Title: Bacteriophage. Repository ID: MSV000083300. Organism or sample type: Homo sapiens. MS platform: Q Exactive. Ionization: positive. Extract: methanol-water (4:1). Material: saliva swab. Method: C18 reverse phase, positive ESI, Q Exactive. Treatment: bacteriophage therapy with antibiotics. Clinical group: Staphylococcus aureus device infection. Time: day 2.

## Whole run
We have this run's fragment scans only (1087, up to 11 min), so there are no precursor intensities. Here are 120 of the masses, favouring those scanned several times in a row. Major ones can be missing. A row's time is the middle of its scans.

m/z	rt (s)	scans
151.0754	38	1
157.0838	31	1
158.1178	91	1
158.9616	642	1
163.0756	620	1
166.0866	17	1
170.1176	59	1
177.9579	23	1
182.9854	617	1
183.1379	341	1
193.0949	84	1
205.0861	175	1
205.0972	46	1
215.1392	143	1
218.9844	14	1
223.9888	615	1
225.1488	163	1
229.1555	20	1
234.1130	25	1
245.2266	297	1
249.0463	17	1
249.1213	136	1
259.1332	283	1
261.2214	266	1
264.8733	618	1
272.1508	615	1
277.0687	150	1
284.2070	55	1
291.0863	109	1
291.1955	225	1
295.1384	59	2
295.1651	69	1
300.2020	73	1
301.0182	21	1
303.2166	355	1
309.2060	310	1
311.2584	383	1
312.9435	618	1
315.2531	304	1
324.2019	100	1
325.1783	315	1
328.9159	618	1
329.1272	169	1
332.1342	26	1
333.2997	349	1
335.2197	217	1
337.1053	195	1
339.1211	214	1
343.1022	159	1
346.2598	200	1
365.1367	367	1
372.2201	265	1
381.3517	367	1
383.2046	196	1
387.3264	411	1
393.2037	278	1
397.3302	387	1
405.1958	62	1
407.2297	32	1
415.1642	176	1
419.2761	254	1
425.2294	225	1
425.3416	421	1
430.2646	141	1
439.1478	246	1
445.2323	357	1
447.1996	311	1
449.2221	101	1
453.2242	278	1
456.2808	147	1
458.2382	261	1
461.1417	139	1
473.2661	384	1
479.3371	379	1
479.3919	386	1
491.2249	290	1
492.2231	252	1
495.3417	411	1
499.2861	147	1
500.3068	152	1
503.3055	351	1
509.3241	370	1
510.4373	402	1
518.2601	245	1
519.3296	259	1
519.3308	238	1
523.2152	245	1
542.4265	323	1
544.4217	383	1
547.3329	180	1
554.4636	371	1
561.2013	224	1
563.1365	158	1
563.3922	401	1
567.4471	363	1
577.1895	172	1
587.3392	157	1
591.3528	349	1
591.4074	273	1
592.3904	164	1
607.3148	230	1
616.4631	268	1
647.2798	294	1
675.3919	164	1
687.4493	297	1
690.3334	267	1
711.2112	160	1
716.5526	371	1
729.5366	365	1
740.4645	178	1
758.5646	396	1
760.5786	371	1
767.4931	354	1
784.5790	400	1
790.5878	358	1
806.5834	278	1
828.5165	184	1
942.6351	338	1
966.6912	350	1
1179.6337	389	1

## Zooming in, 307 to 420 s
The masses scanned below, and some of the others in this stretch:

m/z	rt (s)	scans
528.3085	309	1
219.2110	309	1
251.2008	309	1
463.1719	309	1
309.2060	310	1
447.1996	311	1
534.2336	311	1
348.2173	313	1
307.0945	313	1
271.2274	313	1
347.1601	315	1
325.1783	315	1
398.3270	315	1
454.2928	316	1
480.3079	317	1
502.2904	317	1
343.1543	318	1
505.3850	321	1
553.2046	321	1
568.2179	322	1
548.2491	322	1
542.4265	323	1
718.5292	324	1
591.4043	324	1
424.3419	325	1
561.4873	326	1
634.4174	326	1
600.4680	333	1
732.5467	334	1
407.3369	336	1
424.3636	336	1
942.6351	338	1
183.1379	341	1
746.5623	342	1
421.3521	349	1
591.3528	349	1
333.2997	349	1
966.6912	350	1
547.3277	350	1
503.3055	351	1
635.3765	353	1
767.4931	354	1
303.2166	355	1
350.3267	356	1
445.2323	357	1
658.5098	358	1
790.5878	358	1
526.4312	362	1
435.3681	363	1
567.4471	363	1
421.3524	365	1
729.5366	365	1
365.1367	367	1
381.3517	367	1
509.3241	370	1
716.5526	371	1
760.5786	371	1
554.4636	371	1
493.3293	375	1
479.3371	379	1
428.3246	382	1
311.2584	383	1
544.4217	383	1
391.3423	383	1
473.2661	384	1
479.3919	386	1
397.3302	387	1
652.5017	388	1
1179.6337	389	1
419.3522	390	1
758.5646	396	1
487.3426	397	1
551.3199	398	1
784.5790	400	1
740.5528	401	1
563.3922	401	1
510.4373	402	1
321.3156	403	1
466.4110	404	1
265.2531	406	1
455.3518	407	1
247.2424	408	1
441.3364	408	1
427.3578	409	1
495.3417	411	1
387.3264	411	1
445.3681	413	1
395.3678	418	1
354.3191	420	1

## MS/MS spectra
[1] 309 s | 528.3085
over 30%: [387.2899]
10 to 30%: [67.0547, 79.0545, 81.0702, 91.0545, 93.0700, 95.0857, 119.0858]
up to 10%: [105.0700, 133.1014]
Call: LPE 22:5, C27H46NO7P, [M+H]+; lysophosphatidylethanolamine by its class-specific fragments. The chain is known only by its carbons and double bonds.
Fragment ions: 387.2899: C25H39O3+; 133.1014: C10H13+; 119.0858: C9H11+; 105.0700: C8H9+; 95.0857: C7H11+; 93.0700: C7H9+; 91.0545: C7H7+; 81.0702: C6H9+; 79.0545: C6H7+; 67.0547: C5H7+

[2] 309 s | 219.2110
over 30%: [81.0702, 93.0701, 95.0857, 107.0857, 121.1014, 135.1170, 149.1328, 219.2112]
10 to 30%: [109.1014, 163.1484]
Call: The ion is C16H27+.
Fragment ions: 219.2112: C16H27+ (precursor); 163.1484: C12H19+ (loss of C4H8); 149.1328: C11H17+ (loss of C5H10); 135.1170: C10H15+ (loss of C6H12); 121.1014: C9H13+ (loss of C7H14); 109.1014: C8H13+; 107.0857: C8H11+; 95.0857: C7H11+; 93.0701: C7H9+; 81.0702: C6H9+

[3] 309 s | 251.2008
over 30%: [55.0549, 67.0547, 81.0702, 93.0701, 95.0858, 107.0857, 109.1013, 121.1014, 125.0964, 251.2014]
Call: The ion is C16H27O2+.
Fragment ions: 251.2014: C16H27O2+ (precursor); 125.0964: C8H13O+; 121.1014: C9H13+; 109.1013: C8H13+; 107.0857: C8H11+; 95.0858: C7H11+; 93.0701: C7H9+; 81.0702: C6H9+; 67.0547: C5H7+; 55.0549: C4H7+

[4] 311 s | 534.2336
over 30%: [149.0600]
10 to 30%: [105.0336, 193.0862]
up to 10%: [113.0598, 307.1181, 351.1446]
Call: Likely formula C27H32O10 ([M+NH4]+, ion C27H36NO10+). Class: Benzene and substituted derivatives.
Chance of each structure for C27H32O10 [M+NH4]+: 0.20 O=C(CCCC(=O)OCCOCCOC(=O)c1ccccc1)OCCOCCOC(=O)c1ccccc1 (in silico); 0.80 none of these
Fragment ions: 193.0862: C11H13O3+; 149.0600: C9H9O2+; 113.0598: C6H9O2+; 105.0336: C7H5O+

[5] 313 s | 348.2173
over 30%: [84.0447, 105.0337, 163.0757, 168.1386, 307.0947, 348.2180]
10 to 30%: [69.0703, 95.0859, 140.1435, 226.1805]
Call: The ion is C20H30NO4+. Class: Benzene and substituted derivatives.
Fragment ions: 348.2180: C20H30NO4+ (precursor); 226.1805: C13H24NO2+; 168.1386: C10H18NO+; 163.0757: C10H11O2+; 140.1435: C9H18N+; 105.0337: C7H5O+; 95.0859: C7H11+; 84.0447: C4H6NO+; 69.0703: C5H9+

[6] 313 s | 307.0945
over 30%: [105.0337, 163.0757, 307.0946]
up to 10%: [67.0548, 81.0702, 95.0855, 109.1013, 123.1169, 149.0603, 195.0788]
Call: Likely formula C17H16O4 ([M+Na]+, ion C17H16NaO4+).
Chance of each structure for C17H16O4 [M+Na]+: 0.47 CC(COC(=O)c1ccccc1)OC(=O)c1ccccc1; 0.14 3-benzoyloxypropyl benzoate, O=C(OCCCOC(=O)c1ccccc1)c1ccccc1; 0.39 none of these
Fragment ions: 307.0946: C17H16NaO4+ (precursor); 163.0757: C10H11O2+; 149.0603: C9H9O2+; 105.0337: C7H5O+; 95.0855: C7H11+; 81.0702: C6H9+

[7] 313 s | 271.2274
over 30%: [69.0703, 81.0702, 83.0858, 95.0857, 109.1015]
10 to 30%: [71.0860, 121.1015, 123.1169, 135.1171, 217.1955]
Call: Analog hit: 8-hydroxy-8-(3-octyloxiran-2-yl)octanoic acid | CCCCCCCCC1OC1C(O)CCCCCCC(=O)O | [M+H-H2O]+ | delta -26.0157 | -C2H2. Ion formula C16H31O3+. Treat the relationship as a lead only.
Fragment ions: 217.1955: C16H25+ (loss of 3 H2O); 135.1171: C10H15+; 123.1169: C9H15+; 121.1015: C9H13+; 109.1015: C8H13+; 95.0857: C7H11+; 83.0858: C6H11+; 81.0702: C6H9+; 71.0860: C5H11+; 69.0703: C5H9+

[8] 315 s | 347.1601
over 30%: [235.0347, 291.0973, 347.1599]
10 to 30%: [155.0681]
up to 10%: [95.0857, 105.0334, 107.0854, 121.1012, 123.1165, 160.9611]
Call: Likely formula C14H29O6P ([M+Na]+, ion C14H29NaO6P+).
Chance of each structure for C14H29O6P [M+Na]+: 0.17 CCCCOC(=O)COP(=O)(OCCCC)OCCCC (in silico); 0.83 none of these
Fragment ions: 347.1599: C14H29NaO6P+ (precursor); 291.0973: C10H21NaO6P+ (loss of C4H8); 235.0347: C6H13NaO6P+; 160.9611: C2H3NaO5P+; 155.0681: C6H12NaO3+; 105.0334: C7H5O+

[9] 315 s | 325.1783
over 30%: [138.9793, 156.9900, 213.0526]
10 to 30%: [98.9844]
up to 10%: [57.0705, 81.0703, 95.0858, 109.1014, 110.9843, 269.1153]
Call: Comes out with scan 8, and the two masses fit one molecule, C14H29O6P, as [M+Na]+ there and [M+H]+ here. The ion is then C14H30O6P+.
Fragment ions: 213.0526: C6H14O6P+; 156.9900: C2H6O6P+; 138.9793: C2H4O5P+; 98.9844: H4O4P+

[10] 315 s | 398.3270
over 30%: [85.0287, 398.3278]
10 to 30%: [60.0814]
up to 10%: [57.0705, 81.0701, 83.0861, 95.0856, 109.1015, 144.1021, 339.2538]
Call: The ion is C23H44NO4+.
Fragment ions: 398.3278: C23H44NO4+ (precursor); 339.2538: C20H35O4+ (loss of C3H9N); 85.0287: C4H5O2+; 60.0814: C3H10N+

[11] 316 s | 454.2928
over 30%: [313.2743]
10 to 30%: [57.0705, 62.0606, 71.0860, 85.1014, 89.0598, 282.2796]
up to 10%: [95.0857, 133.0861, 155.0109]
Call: [M+H]+ of LPE 16:0, C21H44NO7P (rule-based lipid annotation).
Fragment ions: 313.2743: C19H37O3+; 282.2796: C18H36NO+; 155.0109: C3H8O5P+; 133.0861: C6H13O3+; 95.0857: C7H11+; 89.0598: C4H9O2+; 85.1014: C6H13+; 71.0860: C5H11+; 62.0606: C2H8NO+; 57.0705: C4H9+

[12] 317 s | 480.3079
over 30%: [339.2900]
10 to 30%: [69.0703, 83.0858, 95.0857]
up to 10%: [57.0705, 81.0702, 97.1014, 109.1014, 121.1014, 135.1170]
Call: [M+H]+ of LPE 18:1, C23H46NO7P (rule-based lipid annotation).
Fragment ions: 339.2900: C21H39O3+; 135.1170: C10H15+; 121.1014: C9H13+; 109.1014: C8H13+; 97.1014: C7H13+; 95.0857: C7H11+; 83.0858: C6H11+; 81.0702: C6H9+; 69.0703: C5H9+; 57.0705: C4H9+

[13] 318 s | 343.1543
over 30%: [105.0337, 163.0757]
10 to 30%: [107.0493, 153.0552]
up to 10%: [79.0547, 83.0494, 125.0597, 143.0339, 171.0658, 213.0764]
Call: The ion is C20H23O5+.
Fragment ions: 213.0764: C10H13O5+; 171.0658: C8H11O4+; 163.0757: C10H11O2+; 153.0552: C8H9O3+; 143.0339: C6H7O4+; 125.0597: C7H9O2+; 107.0493: C7H7O+; 105.0337: C7H5O+; 83.0494: C5H7O+; 79.0547: C6H7+

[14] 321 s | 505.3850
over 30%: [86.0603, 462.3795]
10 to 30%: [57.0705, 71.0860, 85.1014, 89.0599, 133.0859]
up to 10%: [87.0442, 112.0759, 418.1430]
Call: Losses from the precursor: HNCO to 462.3795. By mass alone: 133.0859 C6H13O3+, 112.0759 C6H10NO+, 89.0599 C4H9O2+, 87.0442 C4H7O2+, 86.0603 C4H8NO+, 85.1014 C6H13+, 71.0860 C5H11+. Often a marker: 89.0599 (polyethylene glycol unit); isomers are possible. Tentative formulas, best first: C26H53N2O7+, score 0.21. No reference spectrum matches.

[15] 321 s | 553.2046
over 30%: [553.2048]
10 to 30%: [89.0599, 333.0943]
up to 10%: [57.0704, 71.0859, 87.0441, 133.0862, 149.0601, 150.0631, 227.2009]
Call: Likely formula C28H34O10 ([M+Na]+, ion C28H34NaO10+). This ion alone may not settle the call.
Fragment ions: 553.2048: C28H34NaO10+ (precursor); 333.0943: C15H18NaO7+; 227.2009: C14H27O2+; 149.0601: C9H9O2+; 133.0862: C6H13O3+; 89.0599: C4H9O2+; 87.0441: C4H7O2+; 71.0859: C5H11+; 57.0704: C4H9+

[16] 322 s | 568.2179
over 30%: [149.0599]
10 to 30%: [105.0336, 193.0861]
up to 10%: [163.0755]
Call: Likely formula C30H30O10 ([M+NH4]+, ion C30H34NO10+).
Chance of each structure for C30H30O10 [M+NH4]+: 0.19 O=C(OCCOCCOC(=O)c1ccccc1C(=O)OCCOCCOC(=O)c1ccccc1)c1ccccc1 (in silico); 0.81 none of these
Fragment ions: 193.0861: C11H13O3+; 149.0599: C9H9O2+; 105.0336: C7H5O+

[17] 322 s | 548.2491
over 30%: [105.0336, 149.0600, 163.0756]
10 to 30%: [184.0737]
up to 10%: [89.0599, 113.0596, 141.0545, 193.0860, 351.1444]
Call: Comes out with scan 15, and together they fit one molecule, C28H34O10, as [M+Na]+ there and [M+NH4]+ here. That would make the ion C28H38NO10+.
Fragment ions: 351.1444: C18H23O7+; 193.0860: C11H13O3+; 163.0756: C10H11O2+; 149.0600: C9H9O2+; 105.0336: C7H5O+

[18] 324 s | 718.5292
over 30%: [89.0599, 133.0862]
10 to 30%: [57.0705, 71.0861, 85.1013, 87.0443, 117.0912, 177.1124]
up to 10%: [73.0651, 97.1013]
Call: Likely formula C35H72O13 ([M+NH4]+, ion C35H76NO13+). Class: Organooxygen compounds.
Chance of each structure for C35H72O13 [M+NH4]+: 0.48 CCCCCCCCCCCOCCOCCOCCOCCOCCOCCOCCOCCOCCOCCOCCOCCO; 0.52 none of these
Fragment ions: 177.1124: C8H17O4+; 133.0862: C6H13O3+; 117.0912: C6H13O2+; 97.1013: C7H13+; 89.0599: C4H9O2+; 87.0443: C4H7O2+; 85.1013: C6H13+; 73.0651: C4H9O+; 71.0861: C5H11+; 57.0705: C4H9+

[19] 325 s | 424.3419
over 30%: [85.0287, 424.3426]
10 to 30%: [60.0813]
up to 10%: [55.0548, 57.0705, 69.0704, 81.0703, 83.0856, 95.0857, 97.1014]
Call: The ion is C25H46NO4+. Class: Fatty Acyls.
Fragment ions: 424.3426: C25H46NO4+ (precursor); 95.0857: C7H11+; 85.0287: C4H5O2+; 83.0856: C6H11+; 81.0703: C6H9+; 69.0704: C5H9+; 60.0813: C3H10N+; 57.0705: C4H9+; 55.0548: C4H7+

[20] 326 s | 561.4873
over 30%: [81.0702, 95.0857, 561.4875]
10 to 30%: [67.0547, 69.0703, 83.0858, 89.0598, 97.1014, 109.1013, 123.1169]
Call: The ion is C36H65O4+.
Fragment ions: 561.4875: C36H65O4+ (precursor); 123.1169: C9H15+; 109.1013: C8H13+; 97.1014: C7H13+; 95.0857: C7H11+; 83.0858: C6H11+; 81.0702: C6H9+; 69.0703: C5H9+; 67.0547: C5H7+

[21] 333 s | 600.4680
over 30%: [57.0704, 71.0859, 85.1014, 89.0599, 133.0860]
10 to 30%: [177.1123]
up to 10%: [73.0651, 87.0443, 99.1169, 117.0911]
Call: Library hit: Polidocanol; C30H62O10; [M+NH4]+; CCCCCCCCCCCCOCCOCCOCCOCCOCCOCCOCCOCCOCCO. Branching and double-bond position are not determined by this spectrum. Compound class: Organic oxygen compounds / Organooxygen compounds.
Fragment ions: 177.1123: C8H17O4+; 133.0860: C6H13O3+; 117.0911: C6H13O2+; 99.1169: C7H15+; 89.0599: C4H9O2+; 87.0443: C4H7O2+; 85.1014: C6H13+; 73.0651: C4H9O+; 71.0859: C5H11+; 57.0704: C4H9+

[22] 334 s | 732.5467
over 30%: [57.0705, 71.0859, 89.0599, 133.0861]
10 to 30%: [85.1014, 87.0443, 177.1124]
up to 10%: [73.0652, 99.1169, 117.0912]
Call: Likely formula C36H74O13 ([M+NH4]+, ion C36H78NO13+). Class: Organooxygen compounds.
Chance of each structure for C36H74O13 [M+NH4]+: 0.46 CCCCCCCCCCCCOCCOCCOCCOCCOCCOCCOCCOCCOCCOCCOCCOCCO; 0.54 none of these
Fragment ions: 177.1124: C8H17O4+; 133.0861: C6H13O3+; 117.0912: C6H13O2+; 99.1169: C7H15+; 89.0599: C4H9O2+; 87.0443: C4H7O2+; 85.1014: C6H13+; 73.0652: C4H9O+; 71.0859: C5H11+; 57.0705: C4H9+

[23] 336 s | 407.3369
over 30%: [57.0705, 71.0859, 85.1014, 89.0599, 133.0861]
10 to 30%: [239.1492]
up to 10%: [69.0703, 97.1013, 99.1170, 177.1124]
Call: Putatively Laureth-5 (C22H46O6, [M+H]+): C(CCC)CCCCCCCCOCCOCCOCCOCCOCCO Chain isomers are possible.
Fragment ions: 239.1492: C10H23O6+; 99.1170: C7H15+; 97.1013: C7H13+; 85.1014: C6H13+; 71.0859: C5H11+; 69.0703: C5H9+; 57.0705: C4H9+

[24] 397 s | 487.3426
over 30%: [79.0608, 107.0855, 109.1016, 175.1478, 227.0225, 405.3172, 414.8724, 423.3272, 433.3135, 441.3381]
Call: The ion is C30H47O5+.
Chance of each structure for C30H46O5 [M+H]+: 0.13 CC1CCC2(C(=O)O)CCC3(C)C(=CC(=O)C4C5(C)CC(O)C(O)C(C)(C)C5CCC43C)C2C1C; 0.05 CC1(C)CCC2(C(=O)O)CCC3(CO)C(=CC(=O)C4C5(C)CCC(O)C(C)(C)C5CCC43C)C2C1; 0.82 none of these
Fragment ions: 441.3381: C29H45O3+ (loss of CH2O2); 423.3272: C29H43O2+ (loss of CH2O2 + H2O); 175.1478: C13H19+; 109.1016: C8H13+; 107.0855: C8H11+

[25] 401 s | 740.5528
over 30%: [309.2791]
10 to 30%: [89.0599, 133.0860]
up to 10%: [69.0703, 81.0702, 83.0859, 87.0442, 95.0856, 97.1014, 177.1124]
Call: Likely formula C38H74O12 ([M+NH4]+, ion C38H78NO12+). Class: Fatty Acyls.
Chance of each structure for C38H74O12 [M+NH4]+: 0.22 CCCCCCCCC=CCCCCCCCC(=O)OCCOCCOCCOCCOCCOCCOCCOCCOCCOCCO (in silico); 0.78 none of these
Fragment ions: 309.2791: C20H37O2+; 133.0860: C6H13O3+; 89.0599: C4H9O2+

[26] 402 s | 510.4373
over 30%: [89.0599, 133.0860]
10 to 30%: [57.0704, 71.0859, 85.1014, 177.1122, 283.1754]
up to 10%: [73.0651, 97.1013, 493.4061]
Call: Likely formula C27H56O7 ([M+NH4]+, ion C27H60NO7+).
Chance of each structure for C27H56O7 [M+NH4]+: 0.53 CCCCCCCCCCCCCCCOCCOCCOCCOCCOCCOCCO; 0.47 none of these
Fragment ions: 283.1754: C12H27O7+; 97.1013: C7H13+; 85.1014: C6H13+; 73.0651: C4H9O+; 71.0859: C5H11+; 57.0704: C4H9+

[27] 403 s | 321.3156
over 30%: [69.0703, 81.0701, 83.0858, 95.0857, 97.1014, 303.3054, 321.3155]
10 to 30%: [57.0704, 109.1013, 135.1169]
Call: The ion is C22H41O+. Class: Fatty Acyls.
Fragment ions: 321.3155: C22H41O+ (precursor); 303.3054: C22H39+ (loss of H2O); 135.1169: C10H15+; 109.1013: C8H13+; 97.1014: C7H13+; 95.0857: C7H11+; 83.0858: C6H11+; 81.0701: C6H9+; 69.0703: C5H9+; 57.0704: C4H9+

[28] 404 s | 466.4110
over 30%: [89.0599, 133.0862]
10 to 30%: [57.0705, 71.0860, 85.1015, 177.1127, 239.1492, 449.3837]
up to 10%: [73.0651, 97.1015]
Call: Likely formula C25H52O6 ([M+NH4]+, ion C25H56NO6+). Class: Organooxygen compounds.
Fragment ions: 449.3837: C25H53O6+ (loss of NH3); 239.1492: C10H23O6+; 97.1015: C7H13+; 85.1015: C6H13+; 73.0651: C4H9O+; 71.0860: C5H11+; 57.0705: C4H9+

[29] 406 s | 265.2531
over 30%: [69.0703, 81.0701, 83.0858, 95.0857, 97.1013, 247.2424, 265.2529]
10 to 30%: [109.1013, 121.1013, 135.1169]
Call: The ion is C18H33O+. Class: Fatty Acyls.
Fragment ions: 265.2529: C18H33O+ (precursor); 247.2424: C18H31+ (loss of H2O); 135.1169: C10H15+; 121.1013: C9H13+; 109.1013: C8H13+; 97.1013: C7H13+; 95.0857: C7H11+; 83.0858: C6H11+; 81.0701: C6H9+; 69.0703: C5H9+

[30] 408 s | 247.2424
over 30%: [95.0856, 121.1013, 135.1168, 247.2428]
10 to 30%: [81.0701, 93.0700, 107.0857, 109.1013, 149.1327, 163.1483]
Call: The ion is C18H31+.
Fragment ions: 247.2428: C18H31+ (precursor); 163.1483: C12H19+ (loss of C6H12); 149.1327: C11H17+ (loss of C7H14); 135.1168: C10H15+; 121.1013: C9H13+; 109.1013: C8H13+; 107.0857: C8H11+; 95.0856: C7H11+; 93.0700: C7H9+; 81.0701: C6H9+

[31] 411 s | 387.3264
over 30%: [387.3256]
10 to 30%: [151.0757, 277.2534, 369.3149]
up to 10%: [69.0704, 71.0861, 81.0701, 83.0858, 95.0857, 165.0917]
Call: The ion is C26H43O2+.
Fragment ions: 387.3256: C26H43O2+ (precursor); 369.3149: C26H41O+ (loss of H2O); 277.2534: C19H33O+; 165.0917: C10H13O2+; 151.0757: C9H11O2+; 95.0857: C7H11+; 83.0858: C6H11+; 81.0701: C6H9+; 71.0861: C5H11+; 69.0704: C5H9+

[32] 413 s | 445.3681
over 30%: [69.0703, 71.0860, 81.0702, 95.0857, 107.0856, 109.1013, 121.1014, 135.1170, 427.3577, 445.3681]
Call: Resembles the [M+H]+ spectrum of Cholestan-3-One (CC(C)CCCC(C)C1CCC2C3CCC4CC(=O)CCC4(C)C3CCC12C, m/z 387.3621); the precursor differs by +C2H2O2. That gives C29H48O3 ([M+H]+). The scaffold is a hypothesis.
Fragment ions: 445.3681: C29H49O3+ (precursor); 135.1170: C10H15+; 121.1014: C9H13+; 109.1013: C8H13+; 107.0856: C8H11+; 95.0857: C7H11+; 81.0702: C6H9+; 71.0860: C5H11+; 69.0703: C5H9+

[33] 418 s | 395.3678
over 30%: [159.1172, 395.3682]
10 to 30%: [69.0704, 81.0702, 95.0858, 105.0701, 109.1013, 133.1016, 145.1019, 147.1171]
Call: The ion is C29H47+. Class: Steroids and steroid derivatives.
Fragment ions: 395.3682: C29H47+ (precursor); 159.1172: C12H15+; 147.1171: C11H15+; 145.1019: C11H13+; 133.1016: C10H13+; 109.1013: C8H13+; 105.0701: C8H9+; 95.0858: C7H11+; 81.0702: C6H9+; 69.0704: C5H9+

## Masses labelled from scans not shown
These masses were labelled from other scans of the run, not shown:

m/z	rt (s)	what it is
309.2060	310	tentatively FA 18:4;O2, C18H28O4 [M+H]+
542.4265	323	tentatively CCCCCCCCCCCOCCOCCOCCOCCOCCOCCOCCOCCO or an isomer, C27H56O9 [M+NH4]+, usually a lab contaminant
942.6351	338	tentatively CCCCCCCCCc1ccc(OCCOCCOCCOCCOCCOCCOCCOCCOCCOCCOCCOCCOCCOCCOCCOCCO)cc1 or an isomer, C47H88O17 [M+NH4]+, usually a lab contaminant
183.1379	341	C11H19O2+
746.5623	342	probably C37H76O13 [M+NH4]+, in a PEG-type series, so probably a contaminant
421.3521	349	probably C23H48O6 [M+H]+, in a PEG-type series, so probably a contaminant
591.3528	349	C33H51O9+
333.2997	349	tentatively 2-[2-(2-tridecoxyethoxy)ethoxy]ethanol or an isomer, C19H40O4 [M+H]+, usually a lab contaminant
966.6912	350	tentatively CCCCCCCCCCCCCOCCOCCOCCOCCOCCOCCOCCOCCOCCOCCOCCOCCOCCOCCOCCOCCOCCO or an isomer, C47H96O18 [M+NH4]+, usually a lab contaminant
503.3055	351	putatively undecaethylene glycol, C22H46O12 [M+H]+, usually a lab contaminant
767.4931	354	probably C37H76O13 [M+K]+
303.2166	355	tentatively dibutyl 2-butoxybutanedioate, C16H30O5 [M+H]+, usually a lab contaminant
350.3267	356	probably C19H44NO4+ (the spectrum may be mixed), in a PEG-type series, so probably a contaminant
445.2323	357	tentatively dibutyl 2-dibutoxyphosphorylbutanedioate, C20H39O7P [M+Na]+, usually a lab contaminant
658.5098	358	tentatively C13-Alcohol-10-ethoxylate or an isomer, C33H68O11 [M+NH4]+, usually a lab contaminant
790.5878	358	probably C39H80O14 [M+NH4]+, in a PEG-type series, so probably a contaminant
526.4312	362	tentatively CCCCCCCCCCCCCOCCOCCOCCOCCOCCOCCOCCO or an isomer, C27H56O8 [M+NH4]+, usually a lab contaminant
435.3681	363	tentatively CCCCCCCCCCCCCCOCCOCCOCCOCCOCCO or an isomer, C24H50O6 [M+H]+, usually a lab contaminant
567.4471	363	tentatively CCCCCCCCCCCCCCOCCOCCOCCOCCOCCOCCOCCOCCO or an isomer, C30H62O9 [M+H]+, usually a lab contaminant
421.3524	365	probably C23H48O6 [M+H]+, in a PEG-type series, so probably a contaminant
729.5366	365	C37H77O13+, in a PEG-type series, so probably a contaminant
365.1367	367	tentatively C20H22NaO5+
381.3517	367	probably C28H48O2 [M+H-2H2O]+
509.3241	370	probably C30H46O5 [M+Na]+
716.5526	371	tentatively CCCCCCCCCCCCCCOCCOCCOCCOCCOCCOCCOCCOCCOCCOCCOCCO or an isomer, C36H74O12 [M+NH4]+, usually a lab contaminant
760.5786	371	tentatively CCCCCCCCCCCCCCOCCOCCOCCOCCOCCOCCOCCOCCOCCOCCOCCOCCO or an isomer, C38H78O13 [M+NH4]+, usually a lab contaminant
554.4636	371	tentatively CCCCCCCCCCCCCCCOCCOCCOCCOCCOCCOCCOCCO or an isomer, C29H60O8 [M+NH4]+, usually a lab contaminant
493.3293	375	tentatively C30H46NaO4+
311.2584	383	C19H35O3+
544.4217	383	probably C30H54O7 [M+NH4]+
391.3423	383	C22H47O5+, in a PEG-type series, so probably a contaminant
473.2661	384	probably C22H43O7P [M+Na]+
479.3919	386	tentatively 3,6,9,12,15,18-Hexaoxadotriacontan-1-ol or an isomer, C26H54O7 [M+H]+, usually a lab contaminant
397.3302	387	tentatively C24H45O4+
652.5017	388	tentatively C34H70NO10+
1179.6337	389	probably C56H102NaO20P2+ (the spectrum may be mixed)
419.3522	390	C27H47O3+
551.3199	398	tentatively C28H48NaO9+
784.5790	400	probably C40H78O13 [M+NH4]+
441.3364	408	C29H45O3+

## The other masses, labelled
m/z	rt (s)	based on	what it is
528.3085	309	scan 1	LPE 22:5, C27H46NO7P [M+H]+
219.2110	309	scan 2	C16H27+
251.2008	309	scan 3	C16H27O2+
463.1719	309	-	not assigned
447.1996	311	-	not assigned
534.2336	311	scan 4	probably C27H32O10 [M+NH4]+
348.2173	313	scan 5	C20H30NO4+
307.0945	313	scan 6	probably C17H16O4 [M+Na]+
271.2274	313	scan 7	C16H31O3+
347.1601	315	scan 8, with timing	probably [M+Na]+ of the molecule that gives 325.1783 (C14H29O6P)
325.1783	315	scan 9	probably C14H29O6P [M+H]+
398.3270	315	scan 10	C23H44NO4+
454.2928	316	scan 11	LPE 16:0, C21H44NO7P [M+H]+
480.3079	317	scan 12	LPE 18:1, C23H46NO7P [M+H]+
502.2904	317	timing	probably [M+Na]+ of the molecule that gives 480.3079 (LPE 18:1)
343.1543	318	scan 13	C20H23O5+
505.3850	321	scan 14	not assigned
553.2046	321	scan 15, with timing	probably [M+Na]+ of the molecule that gives 548.2491 (C28H34O10)
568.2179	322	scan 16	probably C30H30O10 [M+NH4]+
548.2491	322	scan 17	probably C28H34O10 [M+NH4]+
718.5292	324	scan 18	probably C35H72O13 [M+NH4]+
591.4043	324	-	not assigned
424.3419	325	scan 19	C25H46NO4+
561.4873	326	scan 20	C36H65O4+
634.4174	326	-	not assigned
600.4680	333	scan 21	putatively Polidocanol or an isomer, C30H62O10 [M+NH4]+, usually a lab contaminant
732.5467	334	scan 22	probably C36H74O13 [M+NH4]+, in a PEG-type series, so probably a contaminant
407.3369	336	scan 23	putatively Laureth-5 or an isomer, C22H46O6 [M+H]+, usually a lab contaminant
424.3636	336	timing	probably [M+NH4]+ of the molecule that gives 407.3369 (putatively Laureth-5 or an isomer), usually a lab contaminant
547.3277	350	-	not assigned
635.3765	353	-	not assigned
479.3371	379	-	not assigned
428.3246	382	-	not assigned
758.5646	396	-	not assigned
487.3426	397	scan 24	C30H47O5+
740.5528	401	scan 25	probably C38H74O12 [M+NH4]+
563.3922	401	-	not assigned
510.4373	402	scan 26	probably C27H56O7 [M+NH4]+
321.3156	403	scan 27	C22H41O+
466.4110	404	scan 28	probably C25H52O6 [M+NH4]+
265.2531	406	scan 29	C18H33O+
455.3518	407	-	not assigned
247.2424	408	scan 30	C18H31+
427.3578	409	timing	probably [M+H-H2O]+ of the molecule that gives 445.3681 (C29H48O3)
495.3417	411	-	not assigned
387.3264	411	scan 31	C26H43O2+
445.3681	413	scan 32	probably C29H48O3 [M+H]+
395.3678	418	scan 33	C29H47+
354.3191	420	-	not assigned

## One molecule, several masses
- At 315 s, 2 masses probably come from one molecule, C14H29O6P: 325.1783 [M+H]+ and 347.1601 [M+Na]+.
- At 317 s, 2 masses probably come from one molecule, LPE 18:1 (C23H46NO7P): 480.3079 [M+H]+ and 502.2904 [M+Na]+.
- At 322 s, 2 masses probably come from one molecule, C28H34O10: 548.2491 [M+NH4]+ and 553.2046 [M+Na]+.
- At 336 s, 2 masses probably come from one molecule, putatively Laureth-5 or an isomer (C22H46O6), usually a lab contaminant: 407.3369 [M+H]+ and 424.3636 [M+NH4]+.
- At 413 s, 2 masses probably come from one molecule, C29H48O3: 445.3681 [M+H]+ and 427.3578 [M+H-H2O]+.